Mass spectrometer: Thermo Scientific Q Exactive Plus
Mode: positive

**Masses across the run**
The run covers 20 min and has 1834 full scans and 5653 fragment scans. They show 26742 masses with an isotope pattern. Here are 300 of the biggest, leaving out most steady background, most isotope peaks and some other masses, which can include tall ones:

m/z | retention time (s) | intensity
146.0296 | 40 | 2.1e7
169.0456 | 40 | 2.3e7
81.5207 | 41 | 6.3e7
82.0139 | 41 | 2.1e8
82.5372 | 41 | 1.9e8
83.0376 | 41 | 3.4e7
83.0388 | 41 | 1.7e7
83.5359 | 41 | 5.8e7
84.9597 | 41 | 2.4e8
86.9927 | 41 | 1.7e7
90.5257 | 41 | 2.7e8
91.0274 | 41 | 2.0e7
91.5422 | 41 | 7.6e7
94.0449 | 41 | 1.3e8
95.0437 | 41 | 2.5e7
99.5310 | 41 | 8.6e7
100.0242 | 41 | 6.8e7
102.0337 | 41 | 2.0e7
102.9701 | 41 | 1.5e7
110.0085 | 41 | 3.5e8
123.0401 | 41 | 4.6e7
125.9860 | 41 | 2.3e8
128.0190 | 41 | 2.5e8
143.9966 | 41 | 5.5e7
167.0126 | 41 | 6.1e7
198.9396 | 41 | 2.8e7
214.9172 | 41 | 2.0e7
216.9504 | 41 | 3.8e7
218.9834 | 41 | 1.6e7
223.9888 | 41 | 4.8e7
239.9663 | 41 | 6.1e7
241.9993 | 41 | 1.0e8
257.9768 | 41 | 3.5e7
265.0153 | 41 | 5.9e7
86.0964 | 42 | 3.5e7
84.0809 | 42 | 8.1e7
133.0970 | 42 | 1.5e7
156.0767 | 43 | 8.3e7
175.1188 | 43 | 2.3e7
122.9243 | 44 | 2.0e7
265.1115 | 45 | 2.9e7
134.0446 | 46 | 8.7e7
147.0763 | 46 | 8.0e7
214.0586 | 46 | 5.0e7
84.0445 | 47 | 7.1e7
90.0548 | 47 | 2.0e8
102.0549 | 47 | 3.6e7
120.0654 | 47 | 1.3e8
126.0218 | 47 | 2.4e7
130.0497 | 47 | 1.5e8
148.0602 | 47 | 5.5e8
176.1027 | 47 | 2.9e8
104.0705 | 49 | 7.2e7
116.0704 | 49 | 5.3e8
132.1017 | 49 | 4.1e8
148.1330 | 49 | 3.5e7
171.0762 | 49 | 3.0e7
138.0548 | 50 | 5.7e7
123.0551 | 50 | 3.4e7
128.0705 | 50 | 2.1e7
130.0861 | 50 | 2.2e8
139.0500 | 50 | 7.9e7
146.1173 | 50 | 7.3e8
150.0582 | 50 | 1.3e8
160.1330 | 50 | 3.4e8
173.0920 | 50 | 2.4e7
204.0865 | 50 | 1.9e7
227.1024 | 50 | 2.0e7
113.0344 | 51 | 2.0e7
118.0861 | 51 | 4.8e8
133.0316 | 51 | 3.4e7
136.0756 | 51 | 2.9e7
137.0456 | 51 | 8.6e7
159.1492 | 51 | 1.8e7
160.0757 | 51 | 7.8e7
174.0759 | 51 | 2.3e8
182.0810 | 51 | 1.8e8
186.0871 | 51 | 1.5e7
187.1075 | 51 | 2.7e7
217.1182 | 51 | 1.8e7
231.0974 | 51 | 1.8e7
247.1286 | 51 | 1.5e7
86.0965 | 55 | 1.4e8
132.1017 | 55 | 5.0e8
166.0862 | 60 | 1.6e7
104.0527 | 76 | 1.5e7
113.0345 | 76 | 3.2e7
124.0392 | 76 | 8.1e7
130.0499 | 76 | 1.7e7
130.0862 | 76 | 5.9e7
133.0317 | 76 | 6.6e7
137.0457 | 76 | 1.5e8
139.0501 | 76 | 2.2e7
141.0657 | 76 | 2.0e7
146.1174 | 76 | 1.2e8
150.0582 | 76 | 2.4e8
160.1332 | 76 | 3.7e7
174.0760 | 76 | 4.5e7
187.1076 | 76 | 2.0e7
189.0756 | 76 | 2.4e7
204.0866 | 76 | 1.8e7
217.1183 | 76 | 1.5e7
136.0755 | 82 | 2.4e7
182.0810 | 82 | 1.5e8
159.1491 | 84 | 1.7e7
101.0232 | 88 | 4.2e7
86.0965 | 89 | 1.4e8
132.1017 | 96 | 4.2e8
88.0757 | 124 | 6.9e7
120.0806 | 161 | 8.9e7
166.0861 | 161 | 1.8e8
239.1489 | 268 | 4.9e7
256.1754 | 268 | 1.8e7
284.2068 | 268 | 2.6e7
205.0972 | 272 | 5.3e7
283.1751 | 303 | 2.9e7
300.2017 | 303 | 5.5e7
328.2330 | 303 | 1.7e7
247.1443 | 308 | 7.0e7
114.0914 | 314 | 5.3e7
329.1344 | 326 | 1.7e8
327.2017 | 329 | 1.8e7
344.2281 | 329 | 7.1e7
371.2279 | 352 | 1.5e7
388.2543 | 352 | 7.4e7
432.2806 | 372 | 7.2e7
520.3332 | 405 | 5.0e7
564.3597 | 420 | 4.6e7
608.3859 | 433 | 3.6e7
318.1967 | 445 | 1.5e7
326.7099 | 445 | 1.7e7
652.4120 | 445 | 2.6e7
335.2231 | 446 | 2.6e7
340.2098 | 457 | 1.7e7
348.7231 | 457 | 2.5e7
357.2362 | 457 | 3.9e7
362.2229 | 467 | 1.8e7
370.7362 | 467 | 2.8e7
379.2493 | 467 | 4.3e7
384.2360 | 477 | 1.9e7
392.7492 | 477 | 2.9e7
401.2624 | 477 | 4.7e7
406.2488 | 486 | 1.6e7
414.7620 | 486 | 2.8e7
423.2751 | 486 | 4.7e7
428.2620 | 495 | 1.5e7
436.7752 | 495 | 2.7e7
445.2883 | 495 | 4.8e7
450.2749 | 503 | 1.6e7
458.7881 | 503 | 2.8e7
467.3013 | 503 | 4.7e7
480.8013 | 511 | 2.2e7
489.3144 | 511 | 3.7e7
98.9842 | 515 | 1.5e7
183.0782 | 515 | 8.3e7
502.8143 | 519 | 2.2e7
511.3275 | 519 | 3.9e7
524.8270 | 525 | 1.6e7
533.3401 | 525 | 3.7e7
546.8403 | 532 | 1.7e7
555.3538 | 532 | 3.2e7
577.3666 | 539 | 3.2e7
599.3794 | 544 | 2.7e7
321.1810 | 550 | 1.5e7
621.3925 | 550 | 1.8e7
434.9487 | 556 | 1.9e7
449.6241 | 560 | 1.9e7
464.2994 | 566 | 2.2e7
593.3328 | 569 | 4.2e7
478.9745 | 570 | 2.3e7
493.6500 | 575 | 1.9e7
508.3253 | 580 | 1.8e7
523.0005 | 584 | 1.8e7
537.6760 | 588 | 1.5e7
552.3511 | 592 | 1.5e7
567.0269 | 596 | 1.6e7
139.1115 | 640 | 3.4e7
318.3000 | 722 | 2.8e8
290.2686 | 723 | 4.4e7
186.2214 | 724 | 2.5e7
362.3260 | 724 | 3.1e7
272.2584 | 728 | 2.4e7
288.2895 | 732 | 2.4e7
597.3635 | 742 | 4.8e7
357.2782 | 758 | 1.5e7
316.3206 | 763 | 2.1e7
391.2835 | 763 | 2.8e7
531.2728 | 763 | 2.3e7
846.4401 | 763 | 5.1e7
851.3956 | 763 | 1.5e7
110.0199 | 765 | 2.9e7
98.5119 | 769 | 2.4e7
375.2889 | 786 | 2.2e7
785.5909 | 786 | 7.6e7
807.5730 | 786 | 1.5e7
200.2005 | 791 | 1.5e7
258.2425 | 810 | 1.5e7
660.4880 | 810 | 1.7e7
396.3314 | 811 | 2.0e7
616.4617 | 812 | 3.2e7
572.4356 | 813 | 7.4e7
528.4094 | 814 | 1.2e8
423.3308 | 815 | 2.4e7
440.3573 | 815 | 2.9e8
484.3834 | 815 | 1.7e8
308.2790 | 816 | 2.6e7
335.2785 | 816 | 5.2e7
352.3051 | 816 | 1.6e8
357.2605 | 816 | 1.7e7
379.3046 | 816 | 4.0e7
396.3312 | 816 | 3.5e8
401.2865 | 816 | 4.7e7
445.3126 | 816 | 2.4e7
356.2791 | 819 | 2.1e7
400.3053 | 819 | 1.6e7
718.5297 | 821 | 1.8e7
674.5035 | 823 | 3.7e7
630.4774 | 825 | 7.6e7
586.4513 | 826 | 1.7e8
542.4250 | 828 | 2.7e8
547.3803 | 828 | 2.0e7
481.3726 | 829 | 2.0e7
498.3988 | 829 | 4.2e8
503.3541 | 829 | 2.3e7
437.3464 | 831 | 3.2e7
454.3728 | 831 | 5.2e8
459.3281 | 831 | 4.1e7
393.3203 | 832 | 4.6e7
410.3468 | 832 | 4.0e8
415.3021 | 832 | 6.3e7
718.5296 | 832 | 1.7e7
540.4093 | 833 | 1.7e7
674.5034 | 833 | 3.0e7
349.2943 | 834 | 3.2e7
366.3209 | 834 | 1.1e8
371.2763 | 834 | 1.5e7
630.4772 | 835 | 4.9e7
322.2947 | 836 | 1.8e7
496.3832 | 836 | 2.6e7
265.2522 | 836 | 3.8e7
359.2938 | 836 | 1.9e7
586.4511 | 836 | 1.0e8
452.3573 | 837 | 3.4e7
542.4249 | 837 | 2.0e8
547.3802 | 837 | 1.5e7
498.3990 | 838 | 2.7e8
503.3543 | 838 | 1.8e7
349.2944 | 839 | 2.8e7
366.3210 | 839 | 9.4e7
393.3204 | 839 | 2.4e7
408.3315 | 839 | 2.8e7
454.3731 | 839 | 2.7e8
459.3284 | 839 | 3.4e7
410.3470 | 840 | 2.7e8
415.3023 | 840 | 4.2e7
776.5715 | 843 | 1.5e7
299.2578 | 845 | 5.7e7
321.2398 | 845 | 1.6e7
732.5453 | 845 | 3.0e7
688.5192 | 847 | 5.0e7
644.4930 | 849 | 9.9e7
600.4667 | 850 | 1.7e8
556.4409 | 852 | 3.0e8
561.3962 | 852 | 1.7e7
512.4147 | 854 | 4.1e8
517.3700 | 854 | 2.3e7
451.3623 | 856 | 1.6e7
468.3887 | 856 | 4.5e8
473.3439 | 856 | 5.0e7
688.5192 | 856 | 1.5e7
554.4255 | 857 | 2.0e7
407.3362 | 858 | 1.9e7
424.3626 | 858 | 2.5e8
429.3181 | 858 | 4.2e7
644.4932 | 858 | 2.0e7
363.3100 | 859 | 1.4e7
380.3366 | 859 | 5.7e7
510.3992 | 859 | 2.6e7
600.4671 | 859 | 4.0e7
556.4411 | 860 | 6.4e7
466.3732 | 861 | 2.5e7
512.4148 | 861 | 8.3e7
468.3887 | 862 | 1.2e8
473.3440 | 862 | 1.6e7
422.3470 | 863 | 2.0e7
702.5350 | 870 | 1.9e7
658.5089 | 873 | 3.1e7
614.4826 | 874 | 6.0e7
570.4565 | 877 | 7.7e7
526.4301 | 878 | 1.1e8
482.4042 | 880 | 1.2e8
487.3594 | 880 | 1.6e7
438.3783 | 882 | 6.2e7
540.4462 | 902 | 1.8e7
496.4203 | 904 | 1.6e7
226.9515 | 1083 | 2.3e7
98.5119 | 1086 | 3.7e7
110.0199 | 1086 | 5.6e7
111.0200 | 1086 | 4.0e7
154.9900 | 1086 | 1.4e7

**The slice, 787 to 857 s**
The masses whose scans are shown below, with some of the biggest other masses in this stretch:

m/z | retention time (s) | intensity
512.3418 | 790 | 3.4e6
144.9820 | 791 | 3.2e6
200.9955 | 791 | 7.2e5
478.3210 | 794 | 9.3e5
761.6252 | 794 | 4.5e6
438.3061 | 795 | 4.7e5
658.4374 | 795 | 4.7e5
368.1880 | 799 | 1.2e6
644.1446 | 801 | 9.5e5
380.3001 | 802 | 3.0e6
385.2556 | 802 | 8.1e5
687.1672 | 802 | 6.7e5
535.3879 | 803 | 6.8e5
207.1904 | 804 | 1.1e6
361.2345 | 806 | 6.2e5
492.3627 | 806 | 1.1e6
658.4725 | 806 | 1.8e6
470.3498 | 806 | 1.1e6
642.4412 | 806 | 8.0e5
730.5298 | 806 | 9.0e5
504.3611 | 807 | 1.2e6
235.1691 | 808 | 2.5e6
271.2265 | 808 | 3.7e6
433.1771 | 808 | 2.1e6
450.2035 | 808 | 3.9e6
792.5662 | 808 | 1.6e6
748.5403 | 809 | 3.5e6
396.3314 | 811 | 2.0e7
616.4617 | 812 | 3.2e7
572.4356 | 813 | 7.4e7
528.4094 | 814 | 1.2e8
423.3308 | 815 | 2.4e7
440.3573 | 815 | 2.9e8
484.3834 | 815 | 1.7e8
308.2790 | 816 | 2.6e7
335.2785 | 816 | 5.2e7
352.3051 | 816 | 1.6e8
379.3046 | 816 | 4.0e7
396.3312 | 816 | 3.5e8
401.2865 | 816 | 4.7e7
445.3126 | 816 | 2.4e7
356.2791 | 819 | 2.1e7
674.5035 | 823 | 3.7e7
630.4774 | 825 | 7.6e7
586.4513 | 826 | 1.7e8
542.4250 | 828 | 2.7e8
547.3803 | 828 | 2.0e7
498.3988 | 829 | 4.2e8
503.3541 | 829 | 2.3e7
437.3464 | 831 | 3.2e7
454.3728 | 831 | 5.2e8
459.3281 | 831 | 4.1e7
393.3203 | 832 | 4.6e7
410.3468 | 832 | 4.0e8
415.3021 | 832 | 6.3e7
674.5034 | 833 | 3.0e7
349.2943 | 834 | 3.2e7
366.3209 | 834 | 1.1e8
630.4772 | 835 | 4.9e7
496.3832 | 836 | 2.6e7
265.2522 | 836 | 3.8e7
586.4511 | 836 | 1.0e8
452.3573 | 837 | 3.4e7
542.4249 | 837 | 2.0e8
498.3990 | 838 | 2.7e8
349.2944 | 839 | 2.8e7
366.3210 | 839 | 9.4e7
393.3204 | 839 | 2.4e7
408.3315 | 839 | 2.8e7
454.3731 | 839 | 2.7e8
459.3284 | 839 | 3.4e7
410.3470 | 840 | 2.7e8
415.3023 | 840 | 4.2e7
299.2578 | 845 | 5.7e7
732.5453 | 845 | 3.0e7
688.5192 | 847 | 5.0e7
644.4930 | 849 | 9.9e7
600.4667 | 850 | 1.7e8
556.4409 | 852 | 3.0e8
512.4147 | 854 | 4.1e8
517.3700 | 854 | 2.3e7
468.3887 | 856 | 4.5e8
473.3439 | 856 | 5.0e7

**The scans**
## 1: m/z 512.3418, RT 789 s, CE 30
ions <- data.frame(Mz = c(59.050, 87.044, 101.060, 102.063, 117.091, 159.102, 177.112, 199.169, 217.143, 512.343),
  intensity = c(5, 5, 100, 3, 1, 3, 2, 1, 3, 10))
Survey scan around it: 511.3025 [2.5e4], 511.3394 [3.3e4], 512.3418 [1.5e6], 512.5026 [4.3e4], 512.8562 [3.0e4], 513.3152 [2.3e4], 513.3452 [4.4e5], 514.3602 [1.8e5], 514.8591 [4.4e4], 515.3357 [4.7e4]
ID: Ranked ion formulas (unconfirmed): C24H50NO10+ 0.77; C28H50NO5S+ 0.12. If right, neutral C24H46O10, [M+NH4]+. If C24H50NO10+: peaks explained: 101.060 C5H9O2+, 87.044 C4H7O2+, 59.050 C3H7O+. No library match.

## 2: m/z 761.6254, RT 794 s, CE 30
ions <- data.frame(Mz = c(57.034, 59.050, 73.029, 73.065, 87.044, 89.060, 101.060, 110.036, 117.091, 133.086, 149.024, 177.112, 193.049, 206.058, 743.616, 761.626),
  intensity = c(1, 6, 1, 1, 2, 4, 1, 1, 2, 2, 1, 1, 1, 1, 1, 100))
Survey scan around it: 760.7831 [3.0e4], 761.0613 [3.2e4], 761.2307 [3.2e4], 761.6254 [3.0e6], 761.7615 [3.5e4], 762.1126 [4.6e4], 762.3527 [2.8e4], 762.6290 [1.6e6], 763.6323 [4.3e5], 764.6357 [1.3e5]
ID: Losses from the precursor: H2O to 743.616. Fragments with one fitting formula: 117.091 C6H13O2+, 101.060 C5H9O2+, 89.060 C4H9O2+, 87.044 C4H7O2+, 73.065 C4H9O+, 73.029 C3H5O2+, 59.050 C3H7O+, 57.034 C3H5O+. Possible markers: 89.060 (polyethylene glycol unit). Formula: undetermined. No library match.

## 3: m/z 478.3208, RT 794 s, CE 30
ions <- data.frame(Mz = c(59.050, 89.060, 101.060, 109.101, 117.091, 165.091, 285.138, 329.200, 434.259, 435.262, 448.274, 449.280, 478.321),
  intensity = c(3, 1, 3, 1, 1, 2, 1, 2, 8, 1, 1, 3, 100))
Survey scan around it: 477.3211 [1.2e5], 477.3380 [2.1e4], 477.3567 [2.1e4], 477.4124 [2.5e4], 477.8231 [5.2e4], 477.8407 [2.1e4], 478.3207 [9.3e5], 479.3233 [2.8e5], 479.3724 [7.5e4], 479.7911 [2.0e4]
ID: Fragments with one fitting formula: 117.091 C6H13O2+, 109.101 C8H13+, 101.060 C5H9O2+, 89.060 C4H9O2+, 59.050 C3H7O+. Ranked ion formulas (unconfirmed): C24H48NO6S+ 0.10. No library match.

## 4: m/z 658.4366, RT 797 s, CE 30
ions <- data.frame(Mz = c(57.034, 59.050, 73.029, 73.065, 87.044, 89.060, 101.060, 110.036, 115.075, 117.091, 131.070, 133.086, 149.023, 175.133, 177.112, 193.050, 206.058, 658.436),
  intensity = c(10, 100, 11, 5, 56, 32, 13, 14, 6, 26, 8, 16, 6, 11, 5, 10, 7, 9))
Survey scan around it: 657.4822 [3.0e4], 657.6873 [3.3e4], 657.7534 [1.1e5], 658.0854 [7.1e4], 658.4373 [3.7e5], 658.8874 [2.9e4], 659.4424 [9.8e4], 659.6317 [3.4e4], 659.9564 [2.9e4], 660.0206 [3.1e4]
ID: Ion formula probably C31H64NO13+. The call may need more than this one scan. Estimated probability 0.81. The spectrum may be mixed.
Peak assignments: 57.034 = C3H5O+; 59.050 = C3H7O+; 73.029 = C3H5O2+; 73.065 = C4H9O+; 87.044 = C4H7O2+; 89.060 = C4H9O2+; 101.060 = C5H9O2+; 110.036 = C6H6O2+•; 115.075 = C6H11O2+; 117.091 = C6H13O2+; 131.070 = C6H11O3+; 149.023 = C8H5O3+; 175.133 = C9H19O3+; 177.112 = C8H17O4+; 193.050 = C10H9O4+; 658.436 = C31H64NO13+ precursor

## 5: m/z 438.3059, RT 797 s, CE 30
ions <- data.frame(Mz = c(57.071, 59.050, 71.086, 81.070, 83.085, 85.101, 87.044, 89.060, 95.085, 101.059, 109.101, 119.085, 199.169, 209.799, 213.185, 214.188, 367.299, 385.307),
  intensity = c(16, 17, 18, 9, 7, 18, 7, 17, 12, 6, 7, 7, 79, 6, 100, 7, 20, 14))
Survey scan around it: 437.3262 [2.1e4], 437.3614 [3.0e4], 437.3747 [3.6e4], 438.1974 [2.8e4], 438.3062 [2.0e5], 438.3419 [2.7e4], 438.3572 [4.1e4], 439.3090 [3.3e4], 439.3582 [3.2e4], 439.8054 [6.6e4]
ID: Ion formula probably C21H44NO8+. Estimated probability 0.69.
Peak assignments: 57.071 = C4H9+; 59.050 = C3H7O+; 71.086 = C5H11+; 81.070 = C6H9+; 83.085 = C6H11+; 85.101 = C6H13+; 87.044 = C4H7O2+; 89.060 = C4H9O2+; 95.085 = C7H11+; 101.059 = C5H9O2+; 109.101 = C8H13+; 119.085 = C9H11+; 199.169 = C12H23O2+; 213.185 = C13H25O2+

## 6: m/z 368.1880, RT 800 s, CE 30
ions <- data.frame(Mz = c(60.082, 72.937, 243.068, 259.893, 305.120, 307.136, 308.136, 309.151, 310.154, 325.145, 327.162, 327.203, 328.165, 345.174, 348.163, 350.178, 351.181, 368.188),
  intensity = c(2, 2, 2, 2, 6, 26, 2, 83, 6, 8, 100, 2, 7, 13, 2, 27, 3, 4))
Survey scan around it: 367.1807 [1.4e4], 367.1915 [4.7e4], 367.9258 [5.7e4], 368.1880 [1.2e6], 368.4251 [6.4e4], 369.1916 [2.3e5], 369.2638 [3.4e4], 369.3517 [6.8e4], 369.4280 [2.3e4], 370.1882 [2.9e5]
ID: Losses from the precursor: H2O to 350.178. Ranked ion formulas (unconfirmed): C19H30NO4S+ 0.84. If right, neutral C19H29NO4S, [M+H]+. If C19H30NO4S+: assigned ions: 350.178 C19H28NO3S+, 327.162 C17H27O4S+, 325.145 C17H25O4S+, 309.151 C17H25O3S+, 307.136 C17H23O3S+, 305.120 C17H21O3S+. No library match.

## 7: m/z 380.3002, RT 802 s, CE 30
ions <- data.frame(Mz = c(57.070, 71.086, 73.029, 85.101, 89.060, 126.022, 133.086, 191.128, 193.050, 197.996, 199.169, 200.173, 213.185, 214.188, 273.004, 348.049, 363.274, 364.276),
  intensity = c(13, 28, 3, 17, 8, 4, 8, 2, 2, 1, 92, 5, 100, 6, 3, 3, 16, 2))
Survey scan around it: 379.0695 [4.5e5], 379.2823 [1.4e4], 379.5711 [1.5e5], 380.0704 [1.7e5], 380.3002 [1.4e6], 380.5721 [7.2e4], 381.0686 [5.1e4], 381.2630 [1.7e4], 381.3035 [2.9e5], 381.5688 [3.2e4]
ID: The ion is C19H42NO6+. Estimated probability 0.96. Likely class: Fatty Acyls.
Peak assignments: 57.070 = C4H9+; 71.086 = C5H11+; 85.101 = C6H13+; 89.060 = C4H9O2+; 199.169 = C12H23O2+; 363.274 = C19H39O6+ loss of NH3

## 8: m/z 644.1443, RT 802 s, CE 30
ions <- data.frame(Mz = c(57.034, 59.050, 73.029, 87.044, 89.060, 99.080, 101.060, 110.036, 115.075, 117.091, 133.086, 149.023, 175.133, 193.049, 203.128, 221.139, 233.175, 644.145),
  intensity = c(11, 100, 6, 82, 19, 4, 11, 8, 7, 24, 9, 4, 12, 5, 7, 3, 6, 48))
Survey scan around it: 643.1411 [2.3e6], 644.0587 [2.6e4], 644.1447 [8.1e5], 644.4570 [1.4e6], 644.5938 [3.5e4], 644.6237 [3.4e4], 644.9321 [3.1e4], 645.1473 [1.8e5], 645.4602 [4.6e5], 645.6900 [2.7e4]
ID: Fragments with one fitting formula: 117.091 C6H13O2+, 115.075 C6H11O2+, 101.060 C5H9O2+, 89.060 C4H9O2+, 87.044 C4H7O2+, 73.029 C3H5O2+, 59.050 C3H7O+, 57.034 C3H5O+. Possible markers: 89.060 (polyethylene glycol unit). Formula: undetermined. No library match. The spectrum may be mixed.

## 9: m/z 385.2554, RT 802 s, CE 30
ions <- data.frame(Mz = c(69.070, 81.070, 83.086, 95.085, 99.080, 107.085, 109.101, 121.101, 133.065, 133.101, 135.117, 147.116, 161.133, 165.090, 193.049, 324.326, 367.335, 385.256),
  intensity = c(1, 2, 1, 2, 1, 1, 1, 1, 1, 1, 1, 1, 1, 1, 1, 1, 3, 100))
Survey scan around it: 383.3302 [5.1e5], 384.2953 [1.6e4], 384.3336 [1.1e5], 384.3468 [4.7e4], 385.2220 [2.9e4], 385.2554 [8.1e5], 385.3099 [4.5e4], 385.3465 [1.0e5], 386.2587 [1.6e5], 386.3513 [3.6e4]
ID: Likely formula C19H38O6 ([M+Na]+, ion C19H38NaO6+). Estimated probability 0.84. Likely class: Fatty Acyls. This ion alone may not settle the call.
Peak assignments: 69.070 = C5H9+; 81.070 = C6H9+; 83.086 = C6H11+; 95.085 = C7H11+; 99.080 = C6H11O+; 107.085 = C8H11+; 109.101 = C8H13+; 121.101 = C9H13+; 133.065 = C9H9O+; 135.117 = C10H15+; 161.133 = C12H17+; 165.090 = C10H13O2+; 385.256 = C19H38NaO6+ precursor

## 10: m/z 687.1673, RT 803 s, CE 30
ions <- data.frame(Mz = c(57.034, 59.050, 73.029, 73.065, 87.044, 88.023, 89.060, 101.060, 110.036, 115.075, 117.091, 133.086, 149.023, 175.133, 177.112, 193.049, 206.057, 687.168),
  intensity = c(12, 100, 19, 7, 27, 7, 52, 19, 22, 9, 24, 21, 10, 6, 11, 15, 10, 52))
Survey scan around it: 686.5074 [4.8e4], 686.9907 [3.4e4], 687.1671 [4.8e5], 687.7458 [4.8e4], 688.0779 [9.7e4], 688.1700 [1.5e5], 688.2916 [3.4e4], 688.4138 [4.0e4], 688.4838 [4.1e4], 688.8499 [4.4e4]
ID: Fragments with one fitting formula: 117.091 C6H13O2+, 115.075 C6H11O2+, 101.060 C5H9O2+, 89.060 C4H9O2+, 87.044 C4H7O2+, 73.065 C4H9O+, 73.029 C3H5O2+, 59.050 C3H7O+, 57.034 C3H5O+. Possible markers: 89.060 (polyethylene glycol unit). Formula: undetermined. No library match.

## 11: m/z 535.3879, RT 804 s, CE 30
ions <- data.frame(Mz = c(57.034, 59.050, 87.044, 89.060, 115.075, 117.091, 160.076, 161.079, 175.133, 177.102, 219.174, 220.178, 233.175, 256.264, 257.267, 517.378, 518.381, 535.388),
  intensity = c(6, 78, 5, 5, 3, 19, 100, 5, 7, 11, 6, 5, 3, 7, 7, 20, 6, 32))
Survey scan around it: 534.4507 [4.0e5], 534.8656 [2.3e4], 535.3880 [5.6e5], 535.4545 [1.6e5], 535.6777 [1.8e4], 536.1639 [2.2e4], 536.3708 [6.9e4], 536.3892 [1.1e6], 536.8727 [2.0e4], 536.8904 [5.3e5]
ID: Losses from the precursor: H2O to 517.378. Fragments with one fitting formula: 117.091 C6H13O2+, 89.060 C4H9O2+, 87.044 C4H7O2+, 59.050 C3H7O+, 57.034 C3H5O+. Formula: undetermined. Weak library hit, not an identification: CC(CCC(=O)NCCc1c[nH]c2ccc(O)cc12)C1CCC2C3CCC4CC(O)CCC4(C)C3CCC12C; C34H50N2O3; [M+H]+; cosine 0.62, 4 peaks.

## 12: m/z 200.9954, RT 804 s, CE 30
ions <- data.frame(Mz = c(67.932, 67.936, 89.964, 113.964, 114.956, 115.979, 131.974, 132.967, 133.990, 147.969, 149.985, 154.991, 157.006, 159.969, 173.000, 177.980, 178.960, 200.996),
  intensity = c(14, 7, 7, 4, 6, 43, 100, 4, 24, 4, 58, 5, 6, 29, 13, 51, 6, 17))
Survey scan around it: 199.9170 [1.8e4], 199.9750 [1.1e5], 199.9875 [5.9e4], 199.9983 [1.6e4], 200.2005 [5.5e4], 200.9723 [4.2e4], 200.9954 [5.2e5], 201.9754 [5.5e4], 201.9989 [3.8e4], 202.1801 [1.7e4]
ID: Likely inorganic or metal-containing ion. Estimated probability 0.80.

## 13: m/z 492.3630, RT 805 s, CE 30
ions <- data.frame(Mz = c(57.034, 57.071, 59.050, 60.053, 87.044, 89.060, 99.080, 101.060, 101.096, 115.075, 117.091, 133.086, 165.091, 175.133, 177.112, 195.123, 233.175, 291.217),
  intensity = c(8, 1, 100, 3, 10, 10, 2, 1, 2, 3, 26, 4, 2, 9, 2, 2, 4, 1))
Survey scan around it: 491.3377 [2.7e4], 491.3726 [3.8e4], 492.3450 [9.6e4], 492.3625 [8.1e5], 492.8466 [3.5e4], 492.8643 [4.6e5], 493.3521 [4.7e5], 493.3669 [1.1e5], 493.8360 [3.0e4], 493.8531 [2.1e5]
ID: Fragments with one fitting formula: 117.091 C6H13O2+, 89.060 C4H9O2+, 87.044 C4H7O2+, 59.050 C3H7O+, 57.034 C3H5O+. Formula: undetermined. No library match.

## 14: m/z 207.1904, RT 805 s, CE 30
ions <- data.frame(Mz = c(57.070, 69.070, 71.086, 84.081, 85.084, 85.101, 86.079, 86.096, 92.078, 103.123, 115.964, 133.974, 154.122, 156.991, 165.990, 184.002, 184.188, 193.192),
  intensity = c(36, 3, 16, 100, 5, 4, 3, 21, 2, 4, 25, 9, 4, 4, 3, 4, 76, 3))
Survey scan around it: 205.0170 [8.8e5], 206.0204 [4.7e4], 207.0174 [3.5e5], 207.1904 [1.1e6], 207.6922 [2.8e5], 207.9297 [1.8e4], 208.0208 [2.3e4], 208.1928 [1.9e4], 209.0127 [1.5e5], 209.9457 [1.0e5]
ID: Formula: undetermined. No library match.

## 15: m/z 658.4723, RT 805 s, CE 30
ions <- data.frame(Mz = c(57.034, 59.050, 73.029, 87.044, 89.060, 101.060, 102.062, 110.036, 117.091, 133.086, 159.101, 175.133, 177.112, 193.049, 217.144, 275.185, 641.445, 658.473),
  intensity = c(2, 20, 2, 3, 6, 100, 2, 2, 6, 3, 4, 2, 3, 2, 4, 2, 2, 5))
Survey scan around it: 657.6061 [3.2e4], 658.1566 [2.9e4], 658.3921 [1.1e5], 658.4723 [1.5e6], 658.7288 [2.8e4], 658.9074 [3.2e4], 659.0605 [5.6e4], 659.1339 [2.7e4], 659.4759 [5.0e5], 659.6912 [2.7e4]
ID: Likely formula C32H64O12 ([M+NH4]+, ion C32H68NO12+). Estimated probability 0.74.
Ranked candidates for C32H64O12 [M+NH4]+: CC(=O)OC(C)COC(C)COC(C)COC(C)COC(C)COC(C)COC(C)COC(C)COC(C)COC(C)CO (in silico) (6%); CC(=O)OCC(C)OCC(C)OCC(C)OCC(C)OCC(C)OCC(C)OCC(C)OCC(C)OCC(C)OCC(C)O (in silico) (4%); CCC(=O)OCCOCC(C)OCC(C)OCC(C)OCC(C)OCC(C)OCC(C)OCC(C)OCC(C)OCC(C)O (in silico) (3%); not listed (87%)
Peak assignments: 59.050 = C3H7O+; 89.060 = C4H9O2+; 101.060 = C5H9O2+; 117.091 = C6H13O2+; 658.473 = C32H68NO12+ precursor

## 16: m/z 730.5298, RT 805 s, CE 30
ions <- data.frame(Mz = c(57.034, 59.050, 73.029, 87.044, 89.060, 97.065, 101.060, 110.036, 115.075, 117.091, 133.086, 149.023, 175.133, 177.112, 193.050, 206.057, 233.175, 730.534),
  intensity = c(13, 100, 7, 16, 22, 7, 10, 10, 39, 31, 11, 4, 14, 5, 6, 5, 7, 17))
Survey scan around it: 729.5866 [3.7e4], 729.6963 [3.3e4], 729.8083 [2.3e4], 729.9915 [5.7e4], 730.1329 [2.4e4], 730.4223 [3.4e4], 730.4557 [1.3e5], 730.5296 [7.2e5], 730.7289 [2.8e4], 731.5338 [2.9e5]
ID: Likely formula C36H72O13 ([M+NH4]+, ion C36H76NO13+). Estimated probability 0.78.
Ranked candidates for C36H72O13 [M+NH4]+: CC(O)COC(C)COC(C)COC(C)COC(C)COC(C)COC(C)COC(C)COC(C)COC(C)COC(C)COCC1CO1 (in silico) (11%); CC(CO)OCC(C)OCC(C)OCC(C)OCC(C)OCC(C)OCC(C)OCC(C)OCC(C)OCC(C)OCC(C)OCC1CO1 (in silico) (3%); not listed (86%)
Peak assignments: 57.034 = C3H5O+; 59.050 = C3H7O+; 73.029 = C3H5O2+; 87.044 = C4H7O2+; 89.060 = C4H9O2+; 97.065 = C6H9O+; 101.060 = C5H9O2+; 110.036 = C6H6O2+•; 115.075 = C6H11O2+; 117.091 = C6H13O2+; 149.023 = C8H5O3+; 175.133 = C9H19O3+; 177.112 = C8H17O4+; 193.050 = C10H9O4+; 233.175 = C12H25O4+; 730.534 = C36H76NO13+ precursor

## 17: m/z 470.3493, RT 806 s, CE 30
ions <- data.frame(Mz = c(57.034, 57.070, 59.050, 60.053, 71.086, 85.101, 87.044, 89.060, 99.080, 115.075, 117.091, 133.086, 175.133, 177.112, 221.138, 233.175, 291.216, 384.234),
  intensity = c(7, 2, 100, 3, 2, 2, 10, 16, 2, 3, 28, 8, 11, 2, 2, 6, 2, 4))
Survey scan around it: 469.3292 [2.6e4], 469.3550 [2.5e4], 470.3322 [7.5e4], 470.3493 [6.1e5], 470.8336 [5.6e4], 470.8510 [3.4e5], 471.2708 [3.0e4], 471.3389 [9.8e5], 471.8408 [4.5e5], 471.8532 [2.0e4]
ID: Fragments with one fitting formula: 117.091 C6H13O2+, 89.060 C4H9O2+, 87.044 C4H7O2+, 59.050 C3H7O+, 57.034 C3H5O+. Possible markers: 89.060 (polyethylene glycol unit). Ranked ion formulas (unconfirmed): C26H48NO6+ 0.35. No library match.

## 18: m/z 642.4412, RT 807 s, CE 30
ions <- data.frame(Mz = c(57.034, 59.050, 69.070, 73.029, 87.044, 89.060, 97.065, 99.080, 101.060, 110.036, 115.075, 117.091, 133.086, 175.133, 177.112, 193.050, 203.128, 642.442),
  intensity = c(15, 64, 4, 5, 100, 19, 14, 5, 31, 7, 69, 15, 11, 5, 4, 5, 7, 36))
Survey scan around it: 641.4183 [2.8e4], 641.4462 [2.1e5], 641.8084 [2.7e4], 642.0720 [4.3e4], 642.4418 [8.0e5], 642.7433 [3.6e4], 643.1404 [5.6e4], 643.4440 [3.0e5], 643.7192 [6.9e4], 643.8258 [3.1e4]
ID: Fragments with one fitting formula: 117.091 C6H13O2+, 115.075 C6H11O2+, 101.060 C5H9O2+, 97.065 C6H9O+, 89.060 C4H9O2+, 87.044 C4H7O2+, 59.050 C3H7O+, 57.034 C3H5O+. Possible markers: 89.060 (polyethylene glycol unit). Ranked ion formulas (unconfirmed): C31H64NO12+ 0.37. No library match.

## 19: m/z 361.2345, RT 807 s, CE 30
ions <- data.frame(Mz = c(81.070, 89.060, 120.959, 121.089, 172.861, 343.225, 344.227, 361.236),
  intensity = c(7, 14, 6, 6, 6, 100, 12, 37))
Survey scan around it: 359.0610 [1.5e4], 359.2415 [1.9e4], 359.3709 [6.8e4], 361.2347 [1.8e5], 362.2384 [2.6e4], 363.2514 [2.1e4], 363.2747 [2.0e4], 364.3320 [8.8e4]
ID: Likely formula C20H34O4 ([M+Na]+, ion C20H34NaO4+). Estimated probability 0.90.
Peak assignments: 81.070 = C6H9+; 343.225 = C20H32NaO3+ loss of H2O; 361.236 = C20H34NaO4+ precursor

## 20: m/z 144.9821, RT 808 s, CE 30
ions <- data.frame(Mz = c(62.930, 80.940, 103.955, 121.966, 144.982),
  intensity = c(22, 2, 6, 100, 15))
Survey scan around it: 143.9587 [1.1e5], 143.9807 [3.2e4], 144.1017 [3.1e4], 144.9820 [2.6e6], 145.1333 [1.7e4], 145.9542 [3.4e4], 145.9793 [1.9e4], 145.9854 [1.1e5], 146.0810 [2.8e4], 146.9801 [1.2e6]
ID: Likely inorganic or metal-containing ion. Estimated probability 0.80.

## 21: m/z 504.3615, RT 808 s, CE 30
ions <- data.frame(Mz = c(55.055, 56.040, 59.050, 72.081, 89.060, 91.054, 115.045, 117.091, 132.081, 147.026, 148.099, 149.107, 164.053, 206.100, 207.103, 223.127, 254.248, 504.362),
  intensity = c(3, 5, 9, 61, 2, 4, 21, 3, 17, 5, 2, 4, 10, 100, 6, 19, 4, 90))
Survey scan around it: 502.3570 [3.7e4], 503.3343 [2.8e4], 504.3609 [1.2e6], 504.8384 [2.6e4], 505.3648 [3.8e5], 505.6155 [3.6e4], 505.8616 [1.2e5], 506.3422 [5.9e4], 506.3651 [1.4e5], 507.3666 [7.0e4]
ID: Fragments with one fitting formula: 132.081 C9H10N+, 72.081 C4H10N+, 59.050 C3H7O+. Formula: undetermined. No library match.

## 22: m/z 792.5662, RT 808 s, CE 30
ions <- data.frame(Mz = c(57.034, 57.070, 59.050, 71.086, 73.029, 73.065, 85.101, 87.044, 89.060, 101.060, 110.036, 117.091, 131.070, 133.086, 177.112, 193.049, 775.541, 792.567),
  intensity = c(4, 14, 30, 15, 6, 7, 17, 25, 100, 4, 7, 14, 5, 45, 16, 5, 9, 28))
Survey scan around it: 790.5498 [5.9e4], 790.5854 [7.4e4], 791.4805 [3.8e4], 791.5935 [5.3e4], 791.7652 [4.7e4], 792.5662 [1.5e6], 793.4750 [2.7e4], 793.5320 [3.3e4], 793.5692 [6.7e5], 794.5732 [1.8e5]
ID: Tentatively CCCCCCCCCCOCCOCCOCCOCCOCCOCCOCCOCCOCCOCCOCCOCCOCCOCCO or a related isomer (C38H78O15, [M+NH4]+). Estimated probability 0.69.
Peak assignments: 57.070 = C4H9+; 59.050 = C3H7O+; 71.086 = C5H11+; 73.029 = C3H5O2+; 73.065 = C4H9O+; 85.101 = C6H13+; 87.044 = C4H7O2+; 89.060 = C4H9O2+; 117.091 = C6H13O2+; 131.070 = C6H11O3+; 177.112 = C8H17O4+; 193.049 = C10H9O4+; 775.541 = C38H79O15+ loss of NH3; 792.567 = C38H82NO15+ precursor

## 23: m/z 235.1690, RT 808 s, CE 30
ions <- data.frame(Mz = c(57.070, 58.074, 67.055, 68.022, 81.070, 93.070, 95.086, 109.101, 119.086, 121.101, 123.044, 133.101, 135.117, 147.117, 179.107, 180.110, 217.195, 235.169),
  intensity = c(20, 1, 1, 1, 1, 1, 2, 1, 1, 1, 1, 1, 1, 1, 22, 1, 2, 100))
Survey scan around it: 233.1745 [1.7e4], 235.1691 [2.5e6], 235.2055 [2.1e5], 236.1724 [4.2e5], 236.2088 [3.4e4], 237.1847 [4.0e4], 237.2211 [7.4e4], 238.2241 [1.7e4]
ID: Likely 3,5-Ditert-butyl-4-hydroxybenzaldehyde, CC(C)(C)c1cc(C=O)cc(C(C)(C)C)c1O (C15H22O2, [M+H]+). Estimated probability 0.86.
Ranked candidates for C15H22O2 [M+H]+: 3,5-Ditert-butyl-4-hydroxybenzaldehyde, CC(C)(C)c1cc(C=O)cc(C(C)(C)C)c1O (86%); 3,5-Di-tert-butylsalicylaldehyde, CC(C)(C)c1cc(C=O)c(O)c(C(C)(C)C)c1 (6%); not listed (8%)
Peak assignments: 57.070 = C4H9+; 81.070 = C6H9+; 95.086 = C7H11+; 123.044 = C7H7O2+; 179.107 = C11H15O2+ loss of C4H8; 235.169 = C15H23O2+ precursor

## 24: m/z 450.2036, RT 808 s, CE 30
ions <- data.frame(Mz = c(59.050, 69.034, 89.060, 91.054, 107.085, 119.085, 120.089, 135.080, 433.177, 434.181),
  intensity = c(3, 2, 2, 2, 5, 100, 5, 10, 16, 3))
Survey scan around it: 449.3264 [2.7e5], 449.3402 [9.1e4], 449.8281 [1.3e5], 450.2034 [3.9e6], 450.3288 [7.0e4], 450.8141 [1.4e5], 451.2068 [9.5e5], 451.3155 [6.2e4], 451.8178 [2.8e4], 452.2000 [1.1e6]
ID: Losses from the precursor: NH3 to 433.177. Fragments with one fitting formula: 119.085 C9H11+, 107.085 C8H11+. Ranked ion formulas (unconfirmed): C25H28N3O5+ 0.17; C20H33N3NaO5S+ 0.13; C22H32N3O5S+ 0.13. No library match.

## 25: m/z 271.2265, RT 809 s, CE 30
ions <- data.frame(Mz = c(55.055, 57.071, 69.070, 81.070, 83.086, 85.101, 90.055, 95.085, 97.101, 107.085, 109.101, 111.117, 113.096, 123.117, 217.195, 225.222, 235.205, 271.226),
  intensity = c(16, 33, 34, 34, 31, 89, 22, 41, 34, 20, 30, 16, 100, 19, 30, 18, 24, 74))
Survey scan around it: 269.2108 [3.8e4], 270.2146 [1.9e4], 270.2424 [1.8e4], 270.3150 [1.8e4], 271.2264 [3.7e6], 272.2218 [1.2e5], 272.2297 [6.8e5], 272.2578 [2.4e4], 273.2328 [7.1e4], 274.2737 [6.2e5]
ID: Likely formula C16H30O3 ([M+H]+, ion C16H31O3+). Estimated probability 0.86.
Peak assignments: 55.055 = C4H7+; 57.071 = C4H9+; 69.070 = C5H9+; 81.070 = C6H9+; 83.086 = C6H11+; 85.101 = C6H13+; 95.085 = C7H11+; 97.101 = C7H13+; 107.085 = C8H11+; 109.101 = C8H13+; 111.117 = C8H15+; 113.096 = C7H13O+; 123.117 = C9H15+; 217.195 = C16H25+ loss of 3 H2O; 225.222 = C15H29O+ loss of CH2O2; 235.205 = C16H27O+ loss of 2 H2O; 271.226 = C16H31O3+ precursor

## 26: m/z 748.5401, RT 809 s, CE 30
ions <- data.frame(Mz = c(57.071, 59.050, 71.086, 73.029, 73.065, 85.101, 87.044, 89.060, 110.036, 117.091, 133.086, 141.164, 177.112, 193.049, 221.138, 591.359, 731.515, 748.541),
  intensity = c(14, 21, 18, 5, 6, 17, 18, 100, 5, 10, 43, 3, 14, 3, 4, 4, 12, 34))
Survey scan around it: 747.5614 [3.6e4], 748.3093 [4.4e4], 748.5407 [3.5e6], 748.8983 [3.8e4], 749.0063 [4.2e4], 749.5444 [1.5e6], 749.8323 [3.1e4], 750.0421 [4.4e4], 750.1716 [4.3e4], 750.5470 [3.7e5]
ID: Tentatively CCCCCCCCCCOCCOCCOCCOCCOCCOCCOCCOCCOCCOCCOCCOCCOCCO or a related isomer (C36H74O14, [M+NH4]+). Estimated probability 0.63.
Peak assignments: 57.071 = C4H9+; 59.050 = C3H7O+; 71.086 = C5H11+; 73.029 = C3H5O2+; 73.065 = C4H9O+; 85.101 = C6H13+; 87.044 = C4H7O2+; 89.060 = C4H9O2+; 117.091 = C6H13O2+; 177.112 = C8H17O4+; 221.138 = C10H21O5+; 591.359 = C26H55O14+; 731.515 = C36H75O14+ loss of NH3; 748.541 = C36H78NO14+ precursor

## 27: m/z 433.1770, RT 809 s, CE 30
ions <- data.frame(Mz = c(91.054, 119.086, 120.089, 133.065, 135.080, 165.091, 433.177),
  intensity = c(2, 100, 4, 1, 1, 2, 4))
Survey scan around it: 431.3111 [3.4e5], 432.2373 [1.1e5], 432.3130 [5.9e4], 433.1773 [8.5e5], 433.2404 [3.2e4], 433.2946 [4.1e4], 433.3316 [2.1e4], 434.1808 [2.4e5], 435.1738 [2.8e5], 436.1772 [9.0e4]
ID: Fragments with one fitting formula: 119.086 C9H11+. Ranked ion formulas (unconfirmed): C25H25N2O5+ 0.13. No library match.

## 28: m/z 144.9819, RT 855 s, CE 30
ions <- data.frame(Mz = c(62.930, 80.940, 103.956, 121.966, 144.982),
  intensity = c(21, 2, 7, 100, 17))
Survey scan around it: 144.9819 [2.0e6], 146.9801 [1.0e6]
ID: Likely inorganic or metal-containing ion. Estimated probability 0.80.

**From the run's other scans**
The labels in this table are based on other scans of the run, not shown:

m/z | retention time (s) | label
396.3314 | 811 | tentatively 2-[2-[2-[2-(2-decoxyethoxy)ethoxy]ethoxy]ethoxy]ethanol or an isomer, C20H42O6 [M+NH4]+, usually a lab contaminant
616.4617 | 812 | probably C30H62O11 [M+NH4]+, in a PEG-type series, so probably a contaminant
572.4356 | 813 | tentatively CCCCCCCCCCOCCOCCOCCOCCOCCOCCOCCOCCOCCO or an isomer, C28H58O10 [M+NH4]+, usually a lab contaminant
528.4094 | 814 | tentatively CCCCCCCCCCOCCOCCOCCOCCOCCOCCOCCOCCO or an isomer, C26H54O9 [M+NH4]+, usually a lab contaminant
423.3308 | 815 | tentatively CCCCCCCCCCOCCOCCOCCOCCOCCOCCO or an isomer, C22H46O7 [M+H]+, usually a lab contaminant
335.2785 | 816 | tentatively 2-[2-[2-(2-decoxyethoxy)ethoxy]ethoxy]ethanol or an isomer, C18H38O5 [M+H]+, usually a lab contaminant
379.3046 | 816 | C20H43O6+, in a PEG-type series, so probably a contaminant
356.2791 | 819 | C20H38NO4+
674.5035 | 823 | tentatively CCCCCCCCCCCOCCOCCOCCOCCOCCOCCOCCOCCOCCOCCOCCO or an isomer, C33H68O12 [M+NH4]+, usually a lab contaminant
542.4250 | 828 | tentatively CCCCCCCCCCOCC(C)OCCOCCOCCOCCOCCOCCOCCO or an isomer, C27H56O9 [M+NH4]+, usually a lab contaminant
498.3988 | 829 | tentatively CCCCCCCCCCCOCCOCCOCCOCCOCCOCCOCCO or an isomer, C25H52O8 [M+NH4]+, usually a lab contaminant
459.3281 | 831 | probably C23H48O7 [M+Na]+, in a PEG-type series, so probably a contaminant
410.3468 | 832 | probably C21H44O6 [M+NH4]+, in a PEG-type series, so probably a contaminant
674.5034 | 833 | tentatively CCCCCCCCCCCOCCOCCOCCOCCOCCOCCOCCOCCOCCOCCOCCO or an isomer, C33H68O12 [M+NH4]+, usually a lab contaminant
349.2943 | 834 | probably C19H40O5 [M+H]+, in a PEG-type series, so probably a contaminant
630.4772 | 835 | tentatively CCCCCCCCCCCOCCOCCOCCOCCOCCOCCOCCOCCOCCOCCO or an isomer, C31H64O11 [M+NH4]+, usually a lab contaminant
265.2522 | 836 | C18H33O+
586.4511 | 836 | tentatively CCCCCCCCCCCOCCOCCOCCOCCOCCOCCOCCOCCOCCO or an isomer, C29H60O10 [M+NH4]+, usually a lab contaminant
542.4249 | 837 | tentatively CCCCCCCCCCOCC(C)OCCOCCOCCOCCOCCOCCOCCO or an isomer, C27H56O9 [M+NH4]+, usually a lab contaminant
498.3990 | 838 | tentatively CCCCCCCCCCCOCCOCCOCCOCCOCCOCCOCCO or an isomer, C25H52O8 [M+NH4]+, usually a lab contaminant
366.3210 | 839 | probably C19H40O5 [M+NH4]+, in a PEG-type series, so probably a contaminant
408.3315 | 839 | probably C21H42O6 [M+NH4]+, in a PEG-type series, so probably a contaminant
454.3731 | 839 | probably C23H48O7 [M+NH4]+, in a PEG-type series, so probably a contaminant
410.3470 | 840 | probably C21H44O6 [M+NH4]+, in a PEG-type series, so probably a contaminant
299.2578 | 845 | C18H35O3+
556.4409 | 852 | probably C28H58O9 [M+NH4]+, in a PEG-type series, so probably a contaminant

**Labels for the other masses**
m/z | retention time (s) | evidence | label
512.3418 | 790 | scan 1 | no label
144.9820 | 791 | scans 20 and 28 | probably an inorganic or metal-containing ion
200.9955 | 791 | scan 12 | probably an inorganic or metal-containing ion
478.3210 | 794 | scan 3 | no label
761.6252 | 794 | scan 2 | no label
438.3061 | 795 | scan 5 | tentatively C21H44NO8+
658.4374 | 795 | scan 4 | tentatively C31H64NO13+ (the spectrum may be mixed)
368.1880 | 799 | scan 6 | no label
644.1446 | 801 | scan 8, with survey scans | probably an isotope peak of 643.1412
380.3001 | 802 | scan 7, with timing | probably [M+NH4]+ of the molecule that gives 385.2556 (C19H38O6)
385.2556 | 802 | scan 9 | probably C19H38O6 [M+Na]+
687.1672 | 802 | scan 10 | no label
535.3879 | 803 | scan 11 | no label
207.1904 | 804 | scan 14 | no label
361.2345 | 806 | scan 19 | probably C20H34O4 [M+Na]+
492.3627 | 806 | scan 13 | no label
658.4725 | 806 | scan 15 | probably C32H64O12 [M+NH4]+
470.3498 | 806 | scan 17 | no label
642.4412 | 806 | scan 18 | no label
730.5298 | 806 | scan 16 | probably C36H72O13 [M+NH4]+
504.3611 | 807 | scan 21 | no label
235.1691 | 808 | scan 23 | likely 3,5-Ditert-butyl-4-hydroxybenzaldehyde, C15H22O2 [M+H]+, usually a lab contaminant
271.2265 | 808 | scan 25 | probably C16H30O3 [M+H]+
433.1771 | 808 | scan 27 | no label
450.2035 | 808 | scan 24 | no label
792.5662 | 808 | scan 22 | tentatively CCCCCCCCCCOCCOCCOCCOCCOCCOCCOCCOCCOCCOCCOCCOCCOCCOCCO or an isomer, C38H78O15 [M+NH4]+, usually a lab contaminant
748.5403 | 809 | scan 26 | tentatively CCCCCCCCCCOCCOCCOCCOCCOCCOCCOCCOCCOCCOCCOCCOCCOCCO or an isomer, C36H74O14 [M+NH4]+, usually a lab contaminant
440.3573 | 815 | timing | probably [M+NH4]+ of the molecule that gives 423.3308 (tentatively CCCCCCCCCCOCCOCCOCCOCCOCCOCCO or an isomer), usually a lab contaminant
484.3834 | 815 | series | probably an ethoxylated polymer, one of a series 44.026 Da apart in neutral mass
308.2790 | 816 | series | probably an ethoxylated polymer, one of a series 44.026 Da apart in neutral mass
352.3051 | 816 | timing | probably [M+NH4]+ of the molecule that gives 335.2785 (C18H38O5), usually a lab contaminant
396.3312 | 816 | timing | probably [M+NH4]+ of the molecule that gives 379.3046 (C20H42O6), in a PEG-type series, so probably a contaminant
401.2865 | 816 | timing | probably [M+Na]+ of the molecule that gives 379.3046 (C20H42O6), in a PEG-type series, so probably a contaminant
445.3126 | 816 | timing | probably [M+Na]+ of the molecule that gives 423.3308 (tentatively CCCCCCCCCCOCCOCCOCCOCCOCCOCCO or an isomer), usually a lab contaminant
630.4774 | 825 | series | probably an ethoxylated polymer, one of a series 44.026 Da apart in neutral mass
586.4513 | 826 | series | probably an ethoxylated polymer, one of a series 44.026 Da apart in neutral mass
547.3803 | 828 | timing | probably [M+Na]+ of the molecule that gives 542.4250 (tentatively CCCCCCCCCCOCC(C)OCCOCCOCCOCCOCCOCCOCCO or an isomer), usually a lab contaminant
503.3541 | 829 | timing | probably [M+Na]+ of the molecule that gives 498.3988 (tentatively CCCCCCCCCCCOCCOCCOCCOCCOCCOCCOCCO or an isomer), usually a lab contaminant
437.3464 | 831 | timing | probably [M+H]+ of the molecule that gives 459.3281 (C23H48O7), in a PEG-type series, so probably a contaminant
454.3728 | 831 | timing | probably [M+NH4]+ of the molecule that gives 459.3281 (C23H48O7), in a PEG-type series, so probably a contaminant
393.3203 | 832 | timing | probably [M+H]+ of the molecule that gives 410.3468 (C21H44O6), in a PEG-type series, so probably a contaminant
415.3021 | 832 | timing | probably [M+Na]+ of the molecule that gives 410.3468 (C21H44O6), in a PEG-type series, so probably a contaminant
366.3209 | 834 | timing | probably [M+NH4]+ of the molecule that gives 349.2943 (C19H40O5), in a PEG-type series, so probably a contaminant
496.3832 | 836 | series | probably an ethoxylated polymer, one of a series 44.026 Da apart in neutral mass
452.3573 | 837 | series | probably an ethoxylated polymer, one of a series 44.026 Da apart in neutral mass
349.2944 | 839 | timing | probably [M+H]+ of the molecule that gives 366.3210 (C19H40O5), in a PEG-type series, so probably a contaminant
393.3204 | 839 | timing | probably [M+H]+ of the molecule that gives 410.3470 (C21H44O6), in a PEG-type series, so probably a contaminant
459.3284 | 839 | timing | probably [M+Na]+ of the molecule that gives 454.3731 (C23H48O7), in a PEG-type series, so probably a contaminant
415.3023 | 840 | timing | probably [M+Na]+ of the molecule that gives 410.3470 (C21H44O6), in a PEG-type series, so probably a contaminant
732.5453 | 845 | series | probably an ethoxylated polymer, one of a series 44.026 Da apart in neutral mass
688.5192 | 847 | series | probably an ethoxylated polymer, one of a series 44.026 Da apart in neutral mass
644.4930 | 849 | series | probably an ethoxylated polymer, one of a series 44.026 Da apart in neutral mass
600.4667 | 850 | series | probably an ethoxylated polymer, one of a series 44.026 Da apart in neutral mass
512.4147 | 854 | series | probably an ethoxylated polymer, one of a series 44.026 Da apart in neutral mass
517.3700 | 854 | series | probably an ethoxylated polymer, one of a series 44.026 Da apart in neutral mass
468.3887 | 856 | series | probably an ethoxylated polymer, one of a series 44.026 Da apart in neutral mass
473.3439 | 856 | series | probably an ethoxylated polymer, one of a series 44.026 Da apart in neutral mass

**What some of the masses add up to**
- At 802 s, 2 masses probably come from one molecule, C19H38O6: 385.2556 [M+Na]+ and 380.3001 [M+NH4]+.
- At 815 s, 3 masses probably come from one molecule, tentatively CCCCCCCCCCOCCOCCOCCOCCOCCOCCO or an isomer (C22H46O7), usually a lab contaminant: 423.3308 [M+H]+, 445.3126 [M+Na]+ and 440.3573 [M+NH4]+.
- At 816 s, 2 masses probably come from one molecule, tentatively 2-[2-[2-(2-decoxyethoxy)ethoxy]ethoxy]ethanol or an isomer (C18H38O5), usually a lab contaminant: 335.2785 [M+H]+ and 352.3051 [M+NH4]+.
- At 816 s, 3 masses probably come from one molecule, C20H42O6, in a PEG-type series, so probably a contaminant: 379.3046 [M+H]+, 401.2865 [M+Na]+ and 396.3312 [M+NH4]+.
- At 828 s, 2 masses probably come from one molecule, tentatively CCCCCCCCCCOCC(C)OCCOCCOCCOCCOCCOCCOCCO or an isomer (C27H56O9), usually a lab contaminant: 542.4250 [M+NH4]+ and 547.3803 [M+Na]+.
- At 829 s, 2 masses probably come from one molecule, tentatively CCCCCCCCCCCOCCOCCOCCOCCOCCOCCOCCO or an isomer (C25H52O8), usually a lab contaminant: 498.3988 [M+NH4]+ and 503.3541 [M+Na]+.
- At 831 s, 3 masses probably come from one molecule, C23H48O7, in a PEG-type series, so probably a contaminant: 459.3281 [M+Na]+, 437.3464 [M+H]+ and 454.3728 [M+NH4]+.
- At 832 s, 3 masses probably come from one molecule, C21H44O6, in a PEG-type series, so probably a contaminant: 410.3468 [M+NH4]+, 393.3203 [M+H]+ and 415.3021 [M+Na]+.
- At 834 s, 2 masses probably come from one molecule, C19H40O5, in a PEG-type series, so probably a contaminant: 349.2943 [M+H]+ and 366.3209 [M+NH4]+.
- At 839 s, 2 masses probably come from one molecule, C23H48O7, in a PEG-type series, so probably a contaminant: 454.3731 [M+NH4]+ and 459.3284 [M+Na]+.
- At 839 s, 2 masses probably come from one molecule, C19H40O5, in a PEG-type series, so probably a contaminant: 366.3210 [M+NH4]+ and 349.2944 [M+H]+.
- At 840 s, 3 masses probably come from one molecule, C21H44O6, in a PEG-type series, so probably a contaminant: 410.3470 [M+NH4]+, 393.3204 [M+H]+ and 415.3023 [M+Na]+.